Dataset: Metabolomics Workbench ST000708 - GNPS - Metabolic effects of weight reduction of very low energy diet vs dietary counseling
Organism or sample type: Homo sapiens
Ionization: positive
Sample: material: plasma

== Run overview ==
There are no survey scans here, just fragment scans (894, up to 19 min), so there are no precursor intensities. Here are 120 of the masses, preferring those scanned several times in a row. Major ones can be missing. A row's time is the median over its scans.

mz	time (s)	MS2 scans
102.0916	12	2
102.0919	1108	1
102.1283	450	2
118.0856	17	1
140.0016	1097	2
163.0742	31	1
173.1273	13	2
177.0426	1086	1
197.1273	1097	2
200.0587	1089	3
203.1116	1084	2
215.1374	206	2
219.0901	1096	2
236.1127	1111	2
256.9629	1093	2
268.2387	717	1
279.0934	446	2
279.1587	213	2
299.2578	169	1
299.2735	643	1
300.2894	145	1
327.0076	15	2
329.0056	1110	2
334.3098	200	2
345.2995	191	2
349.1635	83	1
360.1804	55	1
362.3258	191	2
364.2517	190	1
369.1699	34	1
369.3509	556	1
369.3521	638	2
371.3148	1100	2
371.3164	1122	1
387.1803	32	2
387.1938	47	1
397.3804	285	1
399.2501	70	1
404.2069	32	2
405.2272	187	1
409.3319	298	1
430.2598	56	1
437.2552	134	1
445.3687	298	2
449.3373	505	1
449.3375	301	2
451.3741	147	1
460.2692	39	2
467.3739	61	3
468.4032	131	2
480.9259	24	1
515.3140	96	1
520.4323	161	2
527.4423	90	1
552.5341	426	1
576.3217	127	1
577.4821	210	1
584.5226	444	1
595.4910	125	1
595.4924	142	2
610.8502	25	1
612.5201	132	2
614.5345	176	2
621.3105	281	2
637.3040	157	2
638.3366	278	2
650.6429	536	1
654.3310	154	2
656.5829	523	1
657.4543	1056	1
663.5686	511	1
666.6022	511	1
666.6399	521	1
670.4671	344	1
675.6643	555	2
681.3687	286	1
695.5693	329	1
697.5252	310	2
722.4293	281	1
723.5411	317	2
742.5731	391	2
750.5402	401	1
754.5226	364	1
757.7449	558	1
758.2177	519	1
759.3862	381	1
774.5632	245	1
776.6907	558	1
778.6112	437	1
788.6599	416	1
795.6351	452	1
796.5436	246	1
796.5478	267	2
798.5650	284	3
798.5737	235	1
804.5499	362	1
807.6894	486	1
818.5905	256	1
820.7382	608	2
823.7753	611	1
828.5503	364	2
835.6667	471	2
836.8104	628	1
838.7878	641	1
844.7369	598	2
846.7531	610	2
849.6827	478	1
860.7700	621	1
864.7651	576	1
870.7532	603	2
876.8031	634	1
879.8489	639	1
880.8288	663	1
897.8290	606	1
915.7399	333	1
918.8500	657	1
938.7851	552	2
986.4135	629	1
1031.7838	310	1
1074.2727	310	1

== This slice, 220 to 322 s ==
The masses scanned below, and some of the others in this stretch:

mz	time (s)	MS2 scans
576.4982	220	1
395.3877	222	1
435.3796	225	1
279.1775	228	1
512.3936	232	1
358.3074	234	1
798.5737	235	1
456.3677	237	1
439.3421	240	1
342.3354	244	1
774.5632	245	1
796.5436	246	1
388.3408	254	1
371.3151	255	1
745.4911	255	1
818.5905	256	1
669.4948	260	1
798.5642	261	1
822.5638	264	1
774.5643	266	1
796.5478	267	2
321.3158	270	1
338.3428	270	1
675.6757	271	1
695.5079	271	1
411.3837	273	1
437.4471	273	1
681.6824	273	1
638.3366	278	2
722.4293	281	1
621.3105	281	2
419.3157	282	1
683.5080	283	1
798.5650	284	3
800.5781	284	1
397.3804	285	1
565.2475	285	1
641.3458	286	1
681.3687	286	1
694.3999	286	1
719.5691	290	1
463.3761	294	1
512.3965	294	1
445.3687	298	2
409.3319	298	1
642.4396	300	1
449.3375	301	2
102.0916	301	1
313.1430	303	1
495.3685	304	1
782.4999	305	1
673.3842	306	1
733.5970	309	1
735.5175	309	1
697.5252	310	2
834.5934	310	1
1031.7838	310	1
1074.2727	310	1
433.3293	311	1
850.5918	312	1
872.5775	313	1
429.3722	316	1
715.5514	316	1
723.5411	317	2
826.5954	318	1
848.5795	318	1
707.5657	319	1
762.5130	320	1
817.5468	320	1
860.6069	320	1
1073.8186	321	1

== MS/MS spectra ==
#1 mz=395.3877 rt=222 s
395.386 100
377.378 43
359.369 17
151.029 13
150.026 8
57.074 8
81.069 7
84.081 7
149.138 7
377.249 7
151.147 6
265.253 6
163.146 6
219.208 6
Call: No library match. No formula scored well. Losses from the precursor: H2O to 377.378. Low-mass fragments fit 84.081 C5H10N+.

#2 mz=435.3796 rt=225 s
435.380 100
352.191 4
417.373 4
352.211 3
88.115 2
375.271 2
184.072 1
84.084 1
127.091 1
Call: Composition C26H52NaO3+; not identified further. This ion alone may not settle the call.

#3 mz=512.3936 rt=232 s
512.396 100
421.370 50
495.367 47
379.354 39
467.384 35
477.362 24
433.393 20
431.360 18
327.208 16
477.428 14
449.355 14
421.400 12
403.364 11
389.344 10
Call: Composition C29H54NO6+; not identified further. A better scan would help confirm this.

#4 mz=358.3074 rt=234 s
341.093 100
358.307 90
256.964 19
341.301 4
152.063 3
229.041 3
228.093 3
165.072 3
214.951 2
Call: Composition C22H41NNaO+; not identified further. This ion alone may not settle the call. Much of the strong signal is not assigned to this ion.

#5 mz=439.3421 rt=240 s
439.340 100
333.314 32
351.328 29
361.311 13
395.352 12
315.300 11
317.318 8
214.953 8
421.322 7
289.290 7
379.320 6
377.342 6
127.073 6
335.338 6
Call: Ion formula probably C26H47O5+. A better scan would help confirm this.
Assigned peaks: 289.290 = C21H37+; 333.314 = C23H41O+; 351.328 = C23H43O2+ (loss of C3H4O3); 361.311 = C24H41O2+ (loss of C2H6O3); 377.342 = C25H45O2+ (loss of CH2O3); 379.320 = C24H43O3+ (loss of C2H4O2); 395.352 = C25H47O3+ (loss of CO2); 439.340 = precursor

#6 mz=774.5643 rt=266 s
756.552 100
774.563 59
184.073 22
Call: Probably PC 34:2;O, C42H80NO9P, as [M+H]+.
Assigned peaks: 184.073 = C5H15NO4P+; 756.552 = C42H79NO8P+ (loss of H2O); 774.563 = precursor

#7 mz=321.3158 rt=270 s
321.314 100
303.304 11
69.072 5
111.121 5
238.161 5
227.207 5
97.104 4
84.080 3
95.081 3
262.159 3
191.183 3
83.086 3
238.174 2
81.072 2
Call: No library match. No formula scored well. Low-mass fragments fit 84.080 C5H10N+, 83.086 C6H11+.

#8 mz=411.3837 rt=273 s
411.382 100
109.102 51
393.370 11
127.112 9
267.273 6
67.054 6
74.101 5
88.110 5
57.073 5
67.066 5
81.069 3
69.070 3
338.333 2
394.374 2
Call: Ion formula probably C26H51O3+. A better scan would help confirm this.
Assigned peaks: 67.054 = C5H7+; 69.070 = C5H9+; 109.102 = C8H13+; 127.112 = C8H15O+; 393.370 = C26H49O2+ (loss of H2O); 411.382 = precursor

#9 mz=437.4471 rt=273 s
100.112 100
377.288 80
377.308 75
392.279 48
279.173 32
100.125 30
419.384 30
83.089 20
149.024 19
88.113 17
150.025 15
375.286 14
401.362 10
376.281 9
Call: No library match. No formula scored well. Low-mass fragments fit 100.112 C6H14N+, 88.113 C5H14N+.

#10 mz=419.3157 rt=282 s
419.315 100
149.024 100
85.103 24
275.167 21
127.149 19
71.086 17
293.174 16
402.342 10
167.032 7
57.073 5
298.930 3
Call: Ion formula probably C26H43O4+. This ion alone may not settle the call.
Assigned peaks: 71.086 = C5H11+; 149.024 = C8H5O3+; 293.174 = C17H25O4+; 419.315 = precursor

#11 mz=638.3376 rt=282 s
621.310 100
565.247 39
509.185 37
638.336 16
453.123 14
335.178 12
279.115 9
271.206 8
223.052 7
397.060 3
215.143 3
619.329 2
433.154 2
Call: Ion formula probably C33H54NO7P2+.
Possible structures for C33H50O7P2 [M+NH4]+ (probability): CC(C)(C)c1ccc(OP2OCC3(CO2)COP(=O)(Oc2ccc(C(C)(C)C)cc2C(C)(C)C)OC3)c(C(C)(C)C)c1 0.39; none of these 0.61
Assigned peaks: 223.052 = C11H12O3P+; 271.206 = C19H27O+; 279.115 = C15H20O3P+; 453.123 = C21H27O7P2+; 509.185 = C25H35O7P2+; 565.247 = C29H43O7P2+ (loss of C4H11N); 621.310 = C33H51O7P2+ (loss of NH3); 638.336 = precursor

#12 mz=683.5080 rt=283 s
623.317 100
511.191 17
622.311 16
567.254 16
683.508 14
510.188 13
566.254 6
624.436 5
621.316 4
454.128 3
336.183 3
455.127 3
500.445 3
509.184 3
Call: Ion formula probably C36H73N2NaO6P+. Much of the strong signal is not assigned to this ion.

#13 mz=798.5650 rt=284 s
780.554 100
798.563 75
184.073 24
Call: Likely formula C44H80NO9P ([M+H]+, ion C44H81NO9P+). Likely class: Glycerophospholipids.
Assigned peaks: 184.073 = C5H15NO4P+; 780.554 = C44H79NO8P+ (loss of H2O); 798.563 = precursor

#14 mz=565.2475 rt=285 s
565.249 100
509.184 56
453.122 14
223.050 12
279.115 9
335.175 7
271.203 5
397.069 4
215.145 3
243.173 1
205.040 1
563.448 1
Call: Ion formula probably C29H43O7P2+.
Assigned peaks: 453.122 = C21H27O7P2+; 509.184 = C25H35O7P2+ (loss of C4H8); 565.249 = precursor

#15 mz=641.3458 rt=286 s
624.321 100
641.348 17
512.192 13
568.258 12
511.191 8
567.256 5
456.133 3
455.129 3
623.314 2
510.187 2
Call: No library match. Candidate ion formulas, none certain: C28H53N2O14+ 0.09. Losses from the precursor: NH3 to 624.321.

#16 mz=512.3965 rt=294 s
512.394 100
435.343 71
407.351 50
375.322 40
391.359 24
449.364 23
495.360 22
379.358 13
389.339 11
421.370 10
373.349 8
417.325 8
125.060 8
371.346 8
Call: Likely formula C29H50O6 ([M+NH4]+, ion C29H54NO6+). A better scan would help confirm this.
Assigned peaks: 125.060 = C7H9O2+; 373.349 = C26H45O+; 379.358 = C25H47O2+; 389.339 = C26H45O2+; 391.359 = C26H47O2+; 407.351 = C26H47O3+; 417.325 = C26H43NO3+•; 421.370 = C27H49O3+ (loss of C2H5NO3); 449.364 = C28H49O4+ (loss of CH5NO2); 512.394 = precursor

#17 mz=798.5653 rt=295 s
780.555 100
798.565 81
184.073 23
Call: Likely formula C44H80NO9P ([M+H]+, ion C44H81NO9P+). Likely class: Glycerophospholipids.
Assigned peaks: 184.073 = C5H15NO4P+; 780.555 = C44H79NO8P+ (loss of H2O); 798.565 = precursor

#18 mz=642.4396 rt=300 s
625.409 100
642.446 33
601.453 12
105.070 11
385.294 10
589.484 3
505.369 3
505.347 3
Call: Ion formula probably C38H60NO7+.
Possible structures for C38H56O7 [M+NH4]+ (probability): CCCCCCCCCCCCCCCC(=O)OCC(O)C1OC(c2ccc(C)cc2)OC2COC(c3ccc(C)cc3)OC21 (in silico) 0.10; none of these 0.90
Assigned peaks: 105.070 = C8H9+; 385.294 = C22H41O5+; 625.409 = C38H57O7+ (loss of NH3)

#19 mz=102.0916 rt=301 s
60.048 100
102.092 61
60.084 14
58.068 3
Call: Ion formula probably C5H12NO+. Much of the strong signal is not assigned to this ion.

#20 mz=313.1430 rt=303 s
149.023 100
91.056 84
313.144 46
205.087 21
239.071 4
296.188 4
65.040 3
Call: Composition C19H21O4+; not identified further. A better scan would help confirm this.

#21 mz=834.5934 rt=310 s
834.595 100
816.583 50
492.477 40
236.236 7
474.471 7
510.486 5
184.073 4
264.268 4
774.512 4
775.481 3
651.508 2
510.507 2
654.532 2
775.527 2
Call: Tentatively the lipid Hex2Cer 32:1;O2 (C44H83NO13, [M+H]+).
Assigned peaks: 236.236 = C16H30N+; 264.268 = C18H34N+; 492.477 = C32H62NO2+; 510.486 = C32H64NO3+; 816.583 = C44H82NO12+ (loss of H2O); 834.595 = precursor

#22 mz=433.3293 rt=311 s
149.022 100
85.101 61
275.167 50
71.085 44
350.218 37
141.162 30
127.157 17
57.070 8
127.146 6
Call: Likely formula C27H44O4 ([M+H]+, ion C27H45O4+). Likely class: Benzene and substituted derivatives.
Assigned peaks: 57.070 = C4H9+; 71.085 = C5H11+; 85.101 = C6H13+; 149.022 = C8H5O3+

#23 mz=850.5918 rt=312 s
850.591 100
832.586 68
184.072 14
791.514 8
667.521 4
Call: Probably PC 40:6;O, C48H84NO9P, as [M+H]+.
Assigned peaks: 184.072 = C5H15NO4P+; 667.521 = C43H72O3P+; 832.586 = C48H83NO8P+ (loss of H2O); 850.591 = precursor

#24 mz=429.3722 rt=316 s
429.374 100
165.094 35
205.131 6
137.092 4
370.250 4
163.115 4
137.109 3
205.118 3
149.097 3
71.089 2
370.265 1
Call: Ion formula probably C29H49O2+. A better scan would help confirm this.

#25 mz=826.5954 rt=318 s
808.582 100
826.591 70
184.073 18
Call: Likely formula C46H84NO9P ([M+H]+, ion C46H85NO9P+). Likely class: Glycerophospholipids.
Assigned peaks: 184.073 = C5H15NO4P+; 808.582 = C46H83NO8P+ (loss of H2O); 826.591 = precursor

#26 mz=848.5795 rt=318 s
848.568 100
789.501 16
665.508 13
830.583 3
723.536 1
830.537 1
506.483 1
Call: Elutes with scan 25, and together they fit one molecule, C46H84NO9P, as [M+H]+ there and [M+Na]+ here. Probably PC 38:4;O, C46H84NO9P, as [M+Na]+.
Assigned peaks: 789.501 = C43H75NaO9P+ (loss of C3H9N); 848.568 = precursor

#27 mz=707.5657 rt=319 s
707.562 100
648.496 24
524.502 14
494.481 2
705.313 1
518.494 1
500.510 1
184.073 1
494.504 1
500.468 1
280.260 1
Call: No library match. Candidate ion formulas, none certain: C38H80N2O7P+ 0.10. Losses from the precursor: C3H9N to 648.496.

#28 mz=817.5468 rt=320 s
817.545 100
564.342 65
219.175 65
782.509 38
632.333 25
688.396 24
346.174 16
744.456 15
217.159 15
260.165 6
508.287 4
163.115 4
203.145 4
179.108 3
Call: Likely formula C48H69N3O7 ([M+NH4]+, ion C48H73N4O7+). Likely class: Benzene and substituted derivatives.
Possible structures for C48H69N3O7 [M+NH4]+ (probability): CC(C)(C)c1cc(Cn2c(=O)n(Cc3cc(C(C)(C)C)c(O)c(C(C)(C)C)c3)c(=O)n(C(O)c3cc(C(C)(C)C)c(O)c(C(C)(C)C)c3)c2=O)cc(C(C)(C)C)c1O (in silico) 0.12; CC(C)(C)c1cc(Cn2c(=O)n(Cc3cc(C(C)(C)C)c(O)c(C(C)(C)C)c3)c(=O)n(Cc3cc(C(C)(C)C)c(O)c(C(C)(C)CO)c3)c2=O)cc(C(C)(C)C)c1O (in silico) 0.04; none of these 0.84
Assigned peaks: 217.159 = C15H21O+; 219.175 = C15H23O+; 260.165 = C16H22NO2+; 564.342 = C33H46N3O5+; 632.333 = C36H46N3O7+; 688.396 = C40H54N3O7+; 744.456 = C44H62N3O7+ (loss of C4H11N); 782.509 = C48H68N3O6+ (loss of H2O + NH3); 817.545 = precursor

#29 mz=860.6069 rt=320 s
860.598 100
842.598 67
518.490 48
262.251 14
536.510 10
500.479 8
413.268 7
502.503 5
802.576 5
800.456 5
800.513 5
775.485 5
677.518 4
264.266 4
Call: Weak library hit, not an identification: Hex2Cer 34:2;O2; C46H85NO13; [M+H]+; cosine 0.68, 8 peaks. No formula scored well. Losses from the precursor: H2O to 842.598.

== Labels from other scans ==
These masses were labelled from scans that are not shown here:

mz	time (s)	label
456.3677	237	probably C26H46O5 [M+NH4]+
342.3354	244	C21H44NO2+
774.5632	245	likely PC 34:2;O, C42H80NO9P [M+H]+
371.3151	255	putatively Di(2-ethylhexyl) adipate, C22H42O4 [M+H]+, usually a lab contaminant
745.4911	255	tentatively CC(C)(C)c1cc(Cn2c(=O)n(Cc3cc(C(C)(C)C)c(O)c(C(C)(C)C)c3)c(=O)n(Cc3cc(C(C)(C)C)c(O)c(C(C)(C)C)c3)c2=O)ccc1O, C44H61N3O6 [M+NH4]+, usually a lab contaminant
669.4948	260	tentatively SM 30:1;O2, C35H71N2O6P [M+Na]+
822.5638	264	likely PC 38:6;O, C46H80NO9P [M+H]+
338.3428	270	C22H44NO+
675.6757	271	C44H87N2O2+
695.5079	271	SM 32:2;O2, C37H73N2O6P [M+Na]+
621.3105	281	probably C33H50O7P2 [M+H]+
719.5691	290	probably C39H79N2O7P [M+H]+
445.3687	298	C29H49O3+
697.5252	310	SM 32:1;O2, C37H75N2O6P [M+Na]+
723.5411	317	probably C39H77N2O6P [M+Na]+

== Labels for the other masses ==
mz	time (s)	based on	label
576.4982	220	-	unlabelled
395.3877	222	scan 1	unlabelled
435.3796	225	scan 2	probably C26H52NaO3+
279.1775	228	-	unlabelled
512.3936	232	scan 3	probably C29H54NO6+
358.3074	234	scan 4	probably C22H41NNaO+ (the spectrum may be mixed)
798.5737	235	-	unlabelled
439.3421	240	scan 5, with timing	probably [M+H]+ of the molecule that gives 456.3677 (C26H46O5)
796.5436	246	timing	probably [M+Na]+ of the molecule that gives 774.5632 (likely PC 34:2;O)
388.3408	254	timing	probably [M+NH4]+ of the molecule that gives 371.3151 (putatively Di(2-ethylhexyl) adipate), usually a lab contaminant
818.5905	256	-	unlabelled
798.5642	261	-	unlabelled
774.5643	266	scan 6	likely PC 34:2;O, C42H80NO9P [M+H]+
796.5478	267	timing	probably [M+Na]+ of the molecule that gives 774.5643 (likely PC 34:2;O)
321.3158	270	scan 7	unlabelled
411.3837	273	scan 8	tentatively C26H51O3+
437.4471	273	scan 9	unlabelled
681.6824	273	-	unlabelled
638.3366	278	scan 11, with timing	probably [M+NH4]+ of the molecule that gives 621.3105 (C33H50O7P2)
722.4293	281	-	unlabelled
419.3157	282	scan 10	tentatively C26H43O4+
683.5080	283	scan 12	tentatively C36H73N2NaO6P+ (the spectrum may be mixed)
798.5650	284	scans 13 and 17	probably C44H80NO9P [M+H]+
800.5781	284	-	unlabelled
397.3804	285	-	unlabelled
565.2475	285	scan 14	tentatively C29H43O7P2+
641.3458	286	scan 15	unlabelled
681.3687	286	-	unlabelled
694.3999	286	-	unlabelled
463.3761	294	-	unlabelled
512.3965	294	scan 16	probably C29H50O6 [M+NH4]+
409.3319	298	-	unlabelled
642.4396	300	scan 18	tentatively C38H60NO7+
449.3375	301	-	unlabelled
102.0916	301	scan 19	tentatively C5H12NO+ (the spectrum may be mixed)
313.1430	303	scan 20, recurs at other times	probably C19H21O4+ (perhaps background, or a peak's tail)
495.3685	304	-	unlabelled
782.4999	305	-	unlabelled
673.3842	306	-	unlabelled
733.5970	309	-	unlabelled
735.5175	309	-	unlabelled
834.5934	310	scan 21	tentatively Hex2Cer 32:1;O2, C44H83NO13 [M+H]+
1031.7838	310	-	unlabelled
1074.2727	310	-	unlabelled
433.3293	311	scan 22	probably C27H44O4 [M+H]+
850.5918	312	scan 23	likely PC 40:6;O, C48H84NO9P [M+H]+
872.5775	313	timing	probably [M+Na]+ of the molecule that gives 850.5918 (likely PC 40:6;O)
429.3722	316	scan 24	tentatively C29H49O2+
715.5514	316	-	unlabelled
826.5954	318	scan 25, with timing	probably [M+H]+ of the molecule that gives 848.5795 (likely PC 38:4;O)
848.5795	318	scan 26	likely PC 38:4;O, C46H84NO9P [M+Na]+
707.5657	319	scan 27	unlabelled
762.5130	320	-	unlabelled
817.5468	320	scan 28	probably C48H69N3O7 [M+NH4]+
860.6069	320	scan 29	unlabelled
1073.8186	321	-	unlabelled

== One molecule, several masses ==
- At 237 s, 2 masses probably come from one molecule, C26H46O5: 456.3677 [M+NH4]+ and 439.3421 [M+H]+.
- At 245 s, 2 masses probably come from one molecule, likely PC 34:2;O (C42H80NO9P): 774.5632 [M+H]+ and 796.5436 [M+Na]+.
- At 255 s, 2 masses probably come from one molecule, putatively Di(2-ethylhexyl) adipate (C22H42O4), usually a lab contaminant: 371.3151 [M+H]+ and 388.3408 [M+NH4]+.
- At 266 s, 2 masses probably come from one molecule, likely PC 34:2;O (C42H80NO9P): 774.5643 [M+H]+ and 796.5478 [M+Na]+.
- At 281 s, 2 masses probably come from one molecule, C33H50O7P2: 621.3105 [M+H]+ and 638.3366 [M+NH4]+.
- At 312 s, 2 masses probably come from one molecule, likely PC 40:6;O (C48H84NO9P): 850.5918 [M+H]+ and 872.5775 [M+Na]+.
- At 318 s, 2 masses probably come from one molecule, likely PC 38:4;O (C46H84NO9P): 848.5795 [M+Na]+ and 826.5954 [M+H]+.